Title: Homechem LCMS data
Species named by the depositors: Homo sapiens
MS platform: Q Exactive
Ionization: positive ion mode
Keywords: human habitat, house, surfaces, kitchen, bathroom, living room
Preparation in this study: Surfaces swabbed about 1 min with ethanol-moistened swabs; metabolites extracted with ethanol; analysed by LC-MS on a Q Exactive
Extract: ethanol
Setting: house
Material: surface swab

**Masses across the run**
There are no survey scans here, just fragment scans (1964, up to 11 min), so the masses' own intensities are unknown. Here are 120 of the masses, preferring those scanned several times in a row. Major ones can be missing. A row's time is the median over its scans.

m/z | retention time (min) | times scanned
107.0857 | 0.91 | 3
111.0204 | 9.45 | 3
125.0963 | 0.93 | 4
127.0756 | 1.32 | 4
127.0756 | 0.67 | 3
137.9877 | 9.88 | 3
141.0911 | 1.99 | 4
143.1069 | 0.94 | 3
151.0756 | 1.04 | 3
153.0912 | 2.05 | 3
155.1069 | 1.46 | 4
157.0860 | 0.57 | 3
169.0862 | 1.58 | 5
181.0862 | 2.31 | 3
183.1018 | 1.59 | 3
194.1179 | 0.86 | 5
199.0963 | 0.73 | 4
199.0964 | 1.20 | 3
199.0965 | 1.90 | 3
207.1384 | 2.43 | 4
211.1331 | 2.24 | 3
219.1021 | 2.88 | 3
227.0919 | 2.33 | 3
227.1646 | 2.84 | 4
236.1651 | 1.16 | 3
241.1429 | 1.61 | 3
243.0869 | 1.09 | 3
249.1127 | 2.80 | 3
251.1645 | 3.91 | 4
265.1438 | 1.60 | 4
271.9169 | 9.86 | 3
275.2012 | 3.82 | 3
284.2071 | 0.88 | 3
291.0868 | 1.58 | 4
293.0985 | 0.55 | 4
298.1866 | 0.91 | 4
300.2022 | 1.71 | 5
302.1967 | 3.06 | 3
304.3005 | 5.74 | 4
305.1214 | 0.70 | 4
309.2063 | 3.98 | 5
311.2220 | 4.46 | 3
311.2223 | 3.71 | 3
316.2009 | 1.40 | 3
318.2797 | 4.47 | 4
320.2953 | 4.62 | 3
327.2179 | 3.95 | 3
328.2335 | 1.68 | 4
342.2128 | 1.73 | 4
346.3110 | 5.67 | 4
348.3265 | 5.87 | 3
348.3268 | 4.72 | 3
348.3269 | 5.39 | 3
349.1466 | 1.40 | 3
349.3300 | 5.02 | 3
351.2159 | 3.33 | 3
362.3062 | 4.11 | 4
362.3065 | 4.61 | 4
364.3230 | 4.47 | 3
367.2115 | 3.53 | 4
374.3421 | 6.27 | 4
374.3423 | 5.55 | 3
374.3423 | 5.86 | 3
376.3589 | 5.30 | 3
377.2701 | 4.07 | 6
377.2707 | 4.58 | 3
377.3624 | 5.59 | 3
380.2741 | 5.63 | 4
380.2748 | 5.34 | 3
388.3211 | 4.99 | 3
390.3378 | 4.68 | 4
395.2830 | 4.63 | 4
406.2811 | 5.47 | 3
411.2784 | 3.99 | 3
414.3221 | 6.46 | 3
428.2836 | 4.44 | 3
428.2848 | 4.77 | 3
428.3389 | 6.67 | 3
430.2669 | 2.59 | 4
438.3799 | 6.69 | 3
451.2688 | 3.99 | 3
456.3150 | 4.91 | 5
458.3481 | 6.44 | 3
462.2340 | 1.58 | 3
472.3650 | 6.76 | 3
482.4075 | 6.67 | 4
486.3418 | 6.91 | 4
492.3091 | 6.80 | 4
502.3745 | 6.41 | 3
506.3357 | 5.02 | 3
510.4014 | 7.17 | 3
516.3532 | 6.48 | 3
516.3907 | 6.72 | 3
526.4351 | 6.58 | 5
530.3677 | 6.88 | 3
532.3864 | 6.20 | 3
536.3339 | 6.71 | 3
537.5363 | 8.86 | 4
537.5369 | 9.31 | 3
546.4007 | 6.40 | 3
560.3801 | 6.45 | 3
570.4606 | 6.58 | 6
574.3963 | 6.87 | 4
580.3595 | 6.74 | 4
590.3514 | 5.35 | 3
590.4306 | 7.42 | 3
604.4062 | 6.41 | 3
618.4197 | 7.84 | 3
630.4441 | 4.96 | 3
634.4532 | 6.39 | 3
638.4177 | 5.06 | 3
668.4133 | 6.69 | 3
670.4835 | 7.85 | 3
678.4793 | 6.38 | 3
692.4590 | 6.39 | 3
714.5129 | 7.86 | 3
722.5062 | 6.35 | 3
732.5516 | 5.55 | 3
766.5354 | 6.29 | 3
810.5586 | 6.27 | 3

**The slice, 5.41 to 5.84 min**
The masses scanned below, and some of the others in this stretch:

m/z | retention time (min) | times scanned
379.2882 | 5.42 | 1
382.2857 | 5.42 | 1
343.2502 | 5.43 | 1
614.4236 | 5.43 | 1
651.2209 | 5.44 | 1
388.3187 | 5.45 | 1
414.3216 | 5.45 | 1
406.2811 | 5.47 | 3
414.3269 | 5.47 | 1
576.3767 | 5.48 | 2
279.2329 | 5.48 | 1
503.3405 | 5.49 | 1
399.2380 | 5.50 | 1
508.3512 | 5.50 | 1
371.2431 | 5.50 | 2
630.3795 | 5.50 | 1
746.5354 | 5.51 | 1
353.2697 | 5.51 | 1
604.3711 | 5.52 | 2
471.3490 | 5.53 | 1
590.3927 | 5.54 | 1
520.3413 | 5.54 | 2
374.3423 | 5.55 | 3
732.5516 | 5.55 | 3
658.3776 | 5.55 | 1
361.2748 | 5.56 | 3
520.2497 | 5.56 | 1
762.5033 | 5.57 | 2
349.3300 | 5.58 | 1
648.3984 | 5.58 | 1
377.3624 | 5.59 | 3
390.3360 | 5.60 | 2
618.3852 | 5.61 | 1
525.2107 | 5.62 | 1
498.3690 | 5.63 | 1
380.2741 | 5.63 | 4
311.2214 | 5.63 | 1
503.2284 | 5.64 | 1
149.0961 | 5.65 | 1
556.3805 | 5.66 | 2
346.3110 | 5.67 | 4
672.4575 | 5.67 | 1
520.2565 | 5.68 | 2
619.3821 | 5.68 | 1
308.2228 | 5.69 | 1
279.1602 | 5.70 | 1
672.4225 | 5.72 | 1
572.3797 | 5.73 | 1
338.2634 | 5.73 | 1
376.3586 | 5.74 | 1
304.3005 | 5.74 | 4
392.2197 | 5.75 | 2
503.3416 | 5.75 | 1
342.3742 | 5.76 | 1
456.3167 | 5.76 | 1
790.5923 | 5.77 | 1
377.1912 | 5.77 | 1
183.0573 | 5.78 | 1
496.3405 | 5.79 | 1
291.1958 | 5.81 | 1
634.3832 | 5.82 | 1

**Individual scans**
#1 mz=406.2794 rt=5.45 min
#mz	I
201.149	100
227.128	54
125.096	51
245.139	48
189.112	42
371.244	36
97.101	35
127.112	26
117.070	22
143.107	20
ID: Best ion formula, uncertain: C20H40NO7+.
Peak assignments: 97.101: C7H13+; 117.070: C9H9+; 125.096: C8H13O+; 127.112: C8H15O+; 143.107: C8H15O2+; 189.112: C9H17O4+; 201.149: C11H21O3+; 245.139: C12H21O5+ (C8H19NO2 lost); 371.244: C20H35O6+ (H2O + NH3 lost)

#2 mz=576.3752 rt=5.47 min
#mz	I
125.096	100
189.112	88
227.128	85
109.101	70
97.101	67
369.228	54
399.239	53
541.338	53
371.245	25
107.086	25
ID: Best ion formula, uncertain: C29H54NO10+.
Peak assignments: 97.101: C7H13+; 107.086: C8H11+; 109.101: C8H13+; 125.096: C8H13O+; 189.112: C9H17O4+; 227.128: C12H19O4+; 369.228: C20H33O6+; 371.245: C20H35O6+; 399.239: C21H35O7+ (C8H19NO3 lost); 541.338: C29H49O9+ (H2O + NH3 lost)

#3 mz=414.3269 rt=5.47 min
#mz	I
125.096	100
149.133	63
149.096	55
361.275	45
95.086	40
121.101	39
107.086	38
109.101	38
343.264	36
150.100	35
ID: Low-mass fragments fit 149.133 C11H17+, 149.096 C10H13O+, 125.096 C8H13O+, 121.101 C9H13+, 109.101 C8H13+, 107.086 C8H11+, 95.086 C7H11+.

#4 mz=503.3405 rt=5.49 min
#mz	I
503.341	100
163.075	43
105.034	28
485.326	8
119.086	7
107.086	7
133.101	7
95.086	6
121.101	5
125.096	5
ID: Low-mass fragments fit 133.101 C10H13+, 125.096 C8H13O+, 121.101 C9H13+, 119.086 C9H11+, 107.086 C8H11+, 95.086 C7H11+. Candidate ion formulas, none certain: C27H51O6S+ 0.30.

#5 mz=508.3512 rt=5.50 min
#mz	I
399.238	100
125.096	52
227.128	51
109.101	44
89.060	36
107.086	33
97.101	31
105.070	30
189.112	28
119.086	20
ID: Low-mass fragments fit 119.086 C9H11+, 109.101 C8H13+, 107.086 C8H11+, 105.070 C8H9+, 97.101 C7H13+, 89.060 C4H9O2+. Candidate ion formulas, none certain: C25H50NO9+ 0.14.

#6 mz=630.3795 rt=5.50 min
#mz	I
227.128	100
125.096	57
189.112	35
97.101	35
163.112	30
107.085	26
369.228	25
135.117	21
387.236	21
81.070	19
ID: Candidate ion formulas, none certain: C39H52NO6+ 0.51. If C39H52NO6+: fragment formulas: 369.228 C20H33O6+, 227.128 C12H19O4+, 189.112 C9H17O4+, 163.112 C11H15O+, 135.117 C10H15+, 125.096 C8H13O+, 107.085 C8H11+, 97.101 C7H13+, 81.070 C6H9+.

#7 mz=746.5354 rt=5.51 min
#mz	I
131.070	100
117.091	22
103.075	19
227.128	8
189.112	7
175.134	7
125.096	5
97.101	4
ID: Candidate ion formulas, none certain: C40H77NO9P+ 0.66; C47H72NO6+ 0.21. If right, neutral C40H76NO9P, [M+H]+. If C40H77NO9P+: peaks explained: 227.128 C12H19O4+, 189.112 C9H17O4+, 175.134 C9H19O3+, 131.070 C6H11O3+, 125.096 C8H13O+, 117.091 C6H13O2+, 103.075 C5H11O2+, 97.101 C7H13+.

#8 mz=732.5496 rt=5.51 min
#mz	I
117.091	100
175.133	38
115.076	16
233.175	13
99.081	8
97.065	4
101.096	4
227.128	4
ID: [M+NH4]+ of C36H74O13; best candidate, uncertain: PPG (12), CC(O)COC(C)COC(C)COC(C)COC(C)COC(C)COC(C)COC(C)COC(C)COC(C)COC(C)COC(C)CO. Estimated probability 0.69. Class: Organooxygen compounds.
Structure candidates for C36H74O13 [M+NH4]+, most likely first: PPG (12), CC(O)COC(C)COC(C)COC(C)COC(C)COC(C)COC(C)COC(C)COC(C)COC(C)COC(C)COC(C)CO (69%); OCCCOCCCOCCCOCCCOCCCOCCCOCCCOCCCOCCCOCCCOCCCOCCCO (5%); something else (26%)
Peak assignments: 97.065: C6H9O+; 99.081: C6H11O+; 101.096: C6H13O+; 115.076: C6H11O2+; 117.091: C6H13O2+; 175.133: C9H19O3+; 227.128: C12H19O4+; 233.175: C12H25O4+

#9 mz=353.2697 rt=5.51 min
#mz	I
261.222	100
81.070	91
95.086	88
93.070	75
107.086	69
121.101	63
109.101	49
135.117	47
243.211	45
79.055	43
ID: Tentatively the lipid MG 18:3 (C21H36O4, [M+H]+). Estimated probability 0.57.
Peak assignments: 79.055: C6H7+; 81.070: C6H9+; 93.070: C7H9+; 95.086: C7H11+; 107.086: C8H11+; 109.101: C8H13+; 121.101: C9H13+; 135.117: C10H15+; 243.211: C18H27+; 261.222: C18H29O+ (C3H8O3 lost)

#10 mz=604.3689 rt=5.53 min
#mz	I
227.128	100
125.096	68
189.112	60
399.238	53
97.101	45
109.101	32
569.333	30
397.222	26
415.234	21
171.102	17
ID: Best ion formula, uncertain: C30H54NO11+.
Peak assignments: 97.101: C7H13+; 109.101: C8H13+; 125.096: C8H13O+; 171.102: C9H15O3+; 189.112: C9H17O4+; 227.128: C12H19O4+; 397.222: C21H33O7+; 399.238: C21H35O7+; 415.234: C21H35O8+ (C9H19NO3 lost); 569.333: C30H49O10+ (H2O + NH3 lost)

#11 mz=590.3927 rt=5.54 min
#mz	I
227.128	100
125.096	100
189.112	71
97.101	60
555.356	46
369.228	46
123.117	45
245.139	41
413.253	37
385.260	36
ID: Precursor loses H2O + NH3 to 555.356. Low-mass fragments fit 125.096 C8H13O+, 123.117 C9H15+, 97.101 C7H13+. Candidate ion formulas, none certain: C30H56NO10+ 0.25.

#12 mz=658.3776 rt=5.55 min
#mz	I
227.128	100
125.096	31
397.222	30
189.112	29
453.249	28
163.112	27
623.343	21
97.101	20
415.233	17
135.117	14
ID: Best ion formula, uncertain: C33H56NO12+. This scan alone may not settle the call. Estimated probability 0.64.
Peak assignments: 97.101: C7H13+; 125.096: C8H13O+; 135.117: C10H15+; 163.112: C11H15O+; 189.112: C9H17O4+; 227.128: C12H19O4+; 397.222: C21H33O7+; 415.233: C21H35O8+; 453.249: C24H37O8+; 623.343: C33H51O11+ (H2O + NH3 lost)

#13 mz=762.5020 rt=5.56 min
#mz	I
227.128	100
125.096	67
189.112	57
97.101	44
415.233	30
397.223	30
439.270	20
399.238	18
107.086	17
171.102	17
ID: Likely formula C39H68O13 ([M+NH4]+, ion C39H72NO13+). Estimated probability 0.75.
Peak assignments: 97.101: C7H13+; 107.086: C8H11+; 125.096: C8H13O+; 171.102: C9H15O3+; 189.112: C9H17O4+; 227.128: C12H19O4+; 397.223: C21H33O7+; 399.238: C21H35O7+; 415.233: C21H35O8+; 439.270: C24H39O7+

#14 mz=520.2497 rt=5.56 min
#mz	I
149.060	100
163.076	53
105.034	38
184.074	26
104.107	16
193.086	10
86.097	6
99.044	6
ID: Low-mass fragments fit 104.107 C5H14NO+, 99.044 C5H7O2+, 86.097 C5H12N+. Candidate ion formulas, none certain: C20H39N3NaO11+ 0.09.

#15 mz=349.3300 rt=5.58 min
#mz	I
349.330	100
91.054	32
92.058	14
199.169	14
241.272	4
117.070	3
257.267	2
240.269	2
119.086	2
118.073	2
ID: The ion is C23H42NO+. Estimated probability 0.93. Class: Benzene and substituted derivatives. The selected precursor is its M+1 isotope peak.

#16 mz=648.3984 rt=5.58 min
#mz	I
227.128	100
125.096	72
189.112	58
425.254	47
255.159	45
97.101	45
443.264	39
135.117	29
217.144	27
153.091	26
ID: Best ion formula, uncertain: C32H58NO12+.
Peak assignments: 97.101: C7H13+; 125.096: C8H13O+; 135.117: C10H15+; 153.091: C9H13O2+; 189.112: C9H17O4+; 217.144: C11H21O4+; 227.128: C12H19O4+; 255.159: C14H23O4+; 425.254: C23H37O7+; 443.264: C23H39O8+

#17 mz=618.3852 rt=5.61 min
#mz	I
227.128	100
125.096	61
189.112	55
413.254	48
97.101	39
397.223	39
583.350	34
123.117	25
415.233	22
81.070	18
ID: Best ion formula, uncertain: C31H56NO11+.
Peak assignments: 81.070: C6H9+; 97.101: C7H13+; 123.117: C9H15+; 125.096: C8H13O+; 189.112: C9H17O4+; 227.128: C12H19O4+; 397.223: C21H33O7+; 413.254: C22H37O7+; 415.233: C21H35O8+; 583.350: C31H51O10+ (H2O + NH3 lost)

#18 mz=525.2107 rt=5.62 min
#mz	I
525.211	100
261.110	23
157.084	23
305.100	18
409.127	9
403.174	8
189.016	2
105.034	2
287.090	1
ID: Likely formula C27H34O9 ([M+Na]+, ion C27H34NaO9+). Estimated probability 1.00. Class: Benzene and substituted derivatives.
Peak assignments: 105.034: C7H5O+; 157.084: C6H14NaO3+; 189.016: C8H6NaO4+; 261.110: C13H18NaO4+; 287.090: C14H16NaO5+; 305.100: C14H18NaO6+; 403.174: C20H28NaO7+ (C7H6O2 lost); 409.127: C21H22NaO7+ (C6H12O2 lost); 525.211: C27H34NaO9+ (precursor)

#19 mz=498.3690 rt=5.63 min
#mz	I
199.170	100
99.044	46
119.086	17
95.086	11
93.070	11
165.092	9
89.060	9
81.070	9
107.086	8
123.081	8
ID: Low-mass fragments fit 123.081 C8H11O+, 119.086 C9H11+, 107.086 C8H11+, 99.044 C5H7O2+, 95.086 C7H11+, 93.070 C7H9+, 89.060 C4H9O2+, 81.070 C6H9+. Candidate ion formulas, none certain: C30H48N3O3+ 0.16.

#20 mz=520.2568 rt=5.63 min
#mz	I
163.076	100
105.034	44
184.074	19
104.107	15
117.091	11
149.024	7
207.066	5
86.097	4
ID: Comes out with scan 18, and together they fit one molecule, C27H34O9, as [M+Na]+ there and [M+NH4]+ here. The ion is then C27H38NO9+.
Peak assignments: 105.034: C7H5O+; 117.091: C6H13O2+; 149.024: C8H5O3+; 163.076: C10H11O2+; 207.066: C11H11O4+

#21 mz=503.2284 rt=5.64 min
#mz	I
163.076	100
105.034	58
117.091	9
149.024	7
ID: Appears at about the same time as scan 18, and together they fit one molecule, C27H34O9, as [M+Na]+ there and [M+H]+ here. That would make the ion C27H35O9+.
Peak assignments: 105.034: C7H5O+; 117.091: C6H13O2+; 149.024: C8H5O3+; 163.076: C10H11O2+

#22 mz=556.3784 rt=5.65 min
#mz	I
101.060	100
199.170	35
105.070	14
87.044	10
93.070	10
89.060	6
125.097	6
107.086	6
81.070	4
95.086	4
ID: Low-mass fragments fit 125.097 C8H13O+, 107.086 C8H11+, 105.070 C8H9+, 101.060 C5H9O2+, 93.070 C7H9+, 89.060 C4H9O2+, 87.044 C4H7O2+. Candidate ion formulas, none certain: C37H50NO3+ 0.43.

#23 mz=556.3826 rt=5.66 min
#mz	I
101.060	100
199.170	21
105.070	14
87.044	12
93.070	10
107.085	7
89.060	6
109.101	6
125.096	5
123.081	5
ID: Best ion formula, uncertain: C30H54NO8+. This ion alone may not settle the call. Estimated probability 0.59.
Peak assignments: 87.044: C4H7O2+; 93.070: C7H9+; 101.060: C5H9O2+; 105.070: C8H9+; 107.085: C8H11+; 109.101: C8H13+; 123.081: C8H11O+; 125.096: C8H13O+; 199.170: C12H23O2+

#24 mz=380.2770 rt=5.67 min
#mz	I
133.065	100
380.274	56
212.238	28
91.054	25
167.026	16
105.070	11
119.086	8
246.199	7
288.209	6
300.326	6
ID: Low-mass fragments fit 119.086 C9H11+, 105.070 C8H9+, 91.054 C7H7+.

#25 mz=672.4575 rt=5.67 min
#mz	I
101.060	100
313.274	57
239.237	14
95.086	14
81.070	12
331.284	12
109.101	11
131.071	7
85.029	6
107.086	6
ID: Low-mass fragments fit 131.071 C6H11O3+, 109.101 C8H13+, 107.086 C8H11+, 101.060 C5H9O2+, 95.086 C7H11+, 85.029 C4H5O2+, 81.070 C6H9+. Candidate ion formulas, none certain: C34H68NNaO8P+ 0.17.

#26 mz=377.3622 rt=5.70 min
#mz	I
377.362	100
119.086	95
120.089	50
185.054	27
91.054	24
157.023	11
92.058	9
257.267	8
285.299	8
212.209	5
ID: Best ion formula, uncertain: C25H46NO+. The selected precursor is its M+1 isotope peak. Estimated probability 0.61.

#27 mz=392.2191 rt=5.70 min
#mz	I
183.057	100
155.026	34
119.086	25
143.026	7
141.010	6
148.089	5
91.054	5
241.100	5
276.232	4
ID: Low-mass fragments fit 119.086 C9H11+, 91.054 C7H7+.

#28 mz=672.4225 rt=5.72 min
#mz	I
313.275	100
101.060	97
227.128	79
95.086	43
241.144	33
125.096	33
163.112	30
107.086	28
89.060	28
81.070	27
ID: Low-mass fragments fit 163.112 C11H15O+, 125.096 C8H13O+, 107.086 C8H11+, 101.060 C5H9O2+, 95.086 C7H11+, 89.060 C4H9O2+, 81.070 C6H9+. Candidate ion formulas, none certain: C37H58N3O8+ 0.08.

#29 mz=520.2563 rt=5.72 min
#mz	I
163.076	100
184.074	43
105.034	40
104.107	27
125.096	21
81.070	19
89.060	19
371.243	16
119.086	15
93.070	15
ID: Appears at about the same time as scan 18, and together they fit one molecule, C27H34O9, as [M+Na]+ there and [M+NH4]+ here. Going by this scan only: Low-mass fragments fit 125.096 C8H13O+, 119.086 C9H11+, 104.107 C5H14NO+, 93.070 C7H9+, 89.060 C4H9O2+, 81.070 C6H9+. Candidate ion formulas, none certain: C27H38NO9+ 0.40.

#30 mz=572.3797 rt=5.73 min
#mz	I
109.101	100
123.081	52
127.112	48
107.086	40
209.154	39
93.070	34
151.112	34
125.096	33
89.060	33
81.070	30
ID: Candidate ion formulas, none certain: C30H54NO9+ 0.79. If C30H54NO9+: fragment formulas: 209.154 C13H21O2+, 151.112 C10H15O+, 127.112 C8H15O+, 125.096 C8H13O+, 123.081 C8H11O+, 109.101 C8H13+, 107.086 C8H11+, 93.070 C7H9+, 89.060 C4H9O2+, 81.070 C6H9+.

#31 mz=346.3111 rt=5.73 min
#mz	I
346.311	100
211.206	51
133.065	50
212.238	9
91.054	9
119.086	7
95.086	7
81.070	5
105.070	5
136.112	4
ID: The ion is C23H40NO+. This scan alone may not settle the call. Estimated probability 0.97.
Peak assignments: 81.070: C6H9+; 91.054: C7H7+; 95.086: C7H11+; 105.070: C8H9+; 119.086: C9H11+; 133.065: C9H9O+; 136.112: C9H14N+; 211.206: C14H27O+ (C9H13N lost); 212.238: C14H30N+ (C9H10O lost); 346.311: C23H40NO+ (precursor)

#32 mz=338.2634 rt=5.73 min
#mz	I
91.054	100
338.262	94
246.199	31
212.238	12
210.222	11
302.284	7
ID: The ion is C21H37ClN+. Estimated probability 1.00. Class: Benzene and substituted derivatives.
Peak assignments: 91.054: C7H7+; 210.222: C14H28N+ (C7H9Cl lost); 212.238: C14H30N+ (C7H7Cl lost); 246.199: C14H29ClN+ (C7H8 lost); 302.284: C21H36N+ (HCl lost); 338.262: C21H37ClN+ (precursor)

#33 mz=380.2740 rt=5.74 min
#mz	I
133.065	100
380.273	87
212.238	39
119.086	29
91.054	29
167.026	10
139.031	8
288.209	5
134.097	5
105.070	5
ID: Low-mass fragments fit 134.097 C9H12N+, 119.086 C9H11+, 91.054 C7H7+. Candidate ion formulas, none certain: C21H38N3OS+ 0.11.

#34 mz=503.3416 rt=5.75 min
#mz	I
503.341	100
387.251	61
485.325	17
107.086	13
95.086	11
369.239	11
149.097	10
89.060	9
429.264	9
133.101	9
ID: Low-mass fragments fit 149.097 C10H13O+, 133.101 C10H13+, 107.086 C8H11+, 95.086 C7H11+, 89.060 C4H9O2+.

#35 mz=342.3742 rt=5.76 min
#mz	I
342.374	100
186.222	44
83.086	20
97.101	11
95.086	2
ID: The ion is C22H48NO+. Estimated probability 1.00.
Structure candidates for C22H48NO [M]+, most likely first: CCCCCCCCCC[N+](C)(C)CCCCCCCCCCO (in silico) (13%); decyl-(2-hydroxydecyl)-dimethylazanium, CCCCCCCCCC[N+](C)(C)CC(O)CCCCCCCC (8%); something else (79%)
Peak assignments: 83.086: C6H11+; 95.086: C7H11+; 97.101: C7H13+; 186.222: C12H28N+ (C10H20O lost); 342.374: C22H48NO+ (precursor)

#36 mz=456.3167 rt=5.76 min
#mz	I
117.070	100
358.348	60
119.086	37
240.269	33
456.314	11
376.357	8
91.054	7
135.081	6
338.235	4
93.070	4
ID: Candidate ion formulas, none certain: C25H46NO4S+ 0.61. If right, neutral C25H45NO4S, [M+H]+. If C25H46NO4S+: assigned ions: 376.357 C25H46NO+, 358.348 C25H44N+, 338.235 C19H32NO4+, 240.269 C16H34N+, 135.081 C9H11O+, 119.086 C9H11+, 117.070 C9H9+, 93.070 C7H9+, 91.054 C7H7+.

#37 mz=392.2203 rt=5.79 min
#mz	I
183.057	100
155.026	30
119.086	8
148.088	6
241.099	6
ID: Low-mass fragments fit 119.086 C9H11+. Candidate ion formulas, none certain: C18H35NO6P+ 0.49.

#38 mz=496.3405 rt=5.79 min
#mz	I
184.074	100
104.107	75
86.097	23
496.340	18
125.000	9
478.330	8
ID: lysophosphatidylcholine; LPC 16:0; C24H50NO7P; [M+H]+. Branching and the place of the chain on the backbone are not determined.
Peak assignments: 86.097: C5H12N+; 104.107: C5H14NO+; 125.000: C2H6O4P+; 184.074: C5H15NO4P+; 478.330: C24H49NO6P+ (H2O lost); 496.340: C24H51NO7P+ (precursor)

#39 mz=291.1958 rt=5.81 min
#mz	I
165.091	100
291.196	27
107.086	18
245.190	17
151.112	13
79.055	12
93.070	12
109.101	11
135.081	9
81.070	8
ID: The ion is C18H27O3+. Estimated probability 1.00.
Peak assignments: 79.055: C6H7+; 81.070: C6H9+; 93.070: C7H9+ (C11H18O3 lost); 107.086: C8H11+ (C10H16O3 lost); 109.101: C8H13+ (C10H14O3 lost); 135.081: C9H11O+ (C9H16O2 lost); 151.112: C10H15O+ (C8H12O2 lost); 165.091: C10H13O2+ (C8H14O lost); 245.190: C17H25O+ (CH2O2 lost); 291.196: C18H27O3+ (precursor)

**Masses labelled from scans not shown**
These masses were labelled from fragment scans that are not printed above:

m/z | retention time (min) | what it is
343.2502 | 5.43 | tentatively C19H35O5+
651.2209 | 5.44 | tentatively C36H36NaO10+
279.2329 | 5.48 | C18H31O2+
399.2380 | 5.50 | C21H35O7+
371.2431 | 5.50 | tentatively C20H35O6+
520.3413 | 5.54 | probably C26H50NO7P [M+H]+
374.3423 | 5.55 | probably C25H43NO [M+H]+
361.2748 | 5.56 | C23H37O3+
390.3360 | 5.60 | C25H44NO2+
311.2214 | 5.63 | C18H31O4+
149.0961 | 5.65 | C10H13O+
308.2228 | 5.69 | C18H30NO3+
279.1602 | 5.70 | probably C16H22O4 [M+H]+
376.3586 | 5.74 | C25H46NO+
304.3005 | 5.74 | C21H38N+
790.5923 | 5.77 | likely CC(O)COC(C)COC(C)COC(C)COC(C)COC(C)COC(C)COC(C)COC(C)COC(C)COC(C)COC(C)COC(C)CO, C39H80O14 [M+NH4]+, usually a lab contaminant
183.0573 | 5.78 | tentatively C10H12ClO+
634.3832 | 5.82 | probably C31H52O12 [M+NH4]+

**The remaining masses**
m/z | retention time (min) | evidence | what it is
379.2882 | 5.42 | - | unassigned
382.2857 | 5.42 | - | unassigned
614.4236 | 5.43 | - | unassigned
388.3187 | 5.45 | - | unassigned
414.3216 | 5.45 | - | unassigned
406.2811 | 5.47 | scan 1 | tentatively C20H40NO7+
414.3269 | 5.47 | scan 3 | unassigned
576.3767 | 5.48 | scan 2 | tentatively C29H54NO10+
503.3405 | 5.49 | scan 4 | unassigned
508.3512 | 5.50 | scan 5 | unassigned
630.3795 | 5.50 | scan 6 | unassigned
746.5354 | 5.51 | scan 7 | unassigned
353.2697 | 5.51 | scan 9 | tentatively MG 18:3, C21H36O4 [M+H]+
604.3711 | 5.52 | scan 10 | tentatively C30H54NO11+
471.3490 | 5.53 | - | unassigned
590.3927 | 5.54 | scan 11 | unassigned
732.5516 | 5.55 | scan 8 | tentatively PPG (12), C36H74O13 [M+NH4]+, usually a lab contaminant
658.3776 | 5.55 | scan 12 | tentatively C33H56NO12+
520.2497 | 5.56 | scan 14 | unassigned
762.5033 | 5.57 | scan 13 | probably C39H68O13 [M+NH4]+
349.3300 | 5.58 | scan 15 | perhaps an isotope peak of C23H42NO+
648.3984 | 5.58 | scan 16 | tentatively C32H58NO12+
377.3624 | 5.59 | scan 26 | perhaps an isotope peak of C25H46NO+
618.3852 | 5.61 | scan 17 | tentatively C31H56NO11+
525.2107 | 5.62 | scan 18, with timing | probably [M+Na]+ of the molecule that gives 520.2565 (C27H34O9)
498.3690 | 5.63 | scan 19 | unassigned
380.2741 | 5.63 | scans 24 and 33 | unassigned
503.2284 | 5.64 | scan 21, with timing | probably [M+H]+ of the molecule that gives 520.2565 (C27H34O9)
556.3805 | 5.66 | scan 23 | tentatively C30H54NO8+
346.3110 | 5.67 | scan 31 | probably C23H40NO+
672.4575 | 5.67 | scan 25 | unassigned
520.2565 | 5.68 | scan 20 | probably C27H34O9 [M+NH4]+
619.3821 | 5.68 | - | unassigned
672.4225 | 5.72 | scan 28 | unassigned
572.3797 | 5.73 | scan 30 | unassigned
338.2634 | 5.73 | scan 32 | C21H37ClN+
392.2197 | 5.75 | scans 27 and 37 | unassigned
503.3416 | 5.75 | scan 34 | unassigned
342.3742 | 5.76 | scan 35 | C22H48NO+
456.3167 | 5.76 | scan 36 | unassigned
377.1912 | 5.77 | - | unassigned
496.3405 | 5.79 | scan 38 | LPC 16:0, C24H50NO7P [M+H]+
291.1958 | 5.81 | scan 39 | C18H27O3+

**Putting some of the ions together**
- At 5.68 min, 3 masses probably come from one molecule, C27H34O9: 520.2565 [M+NH4]+, 503.2284 [M+H]+ and 525.2107 [M+Na]+.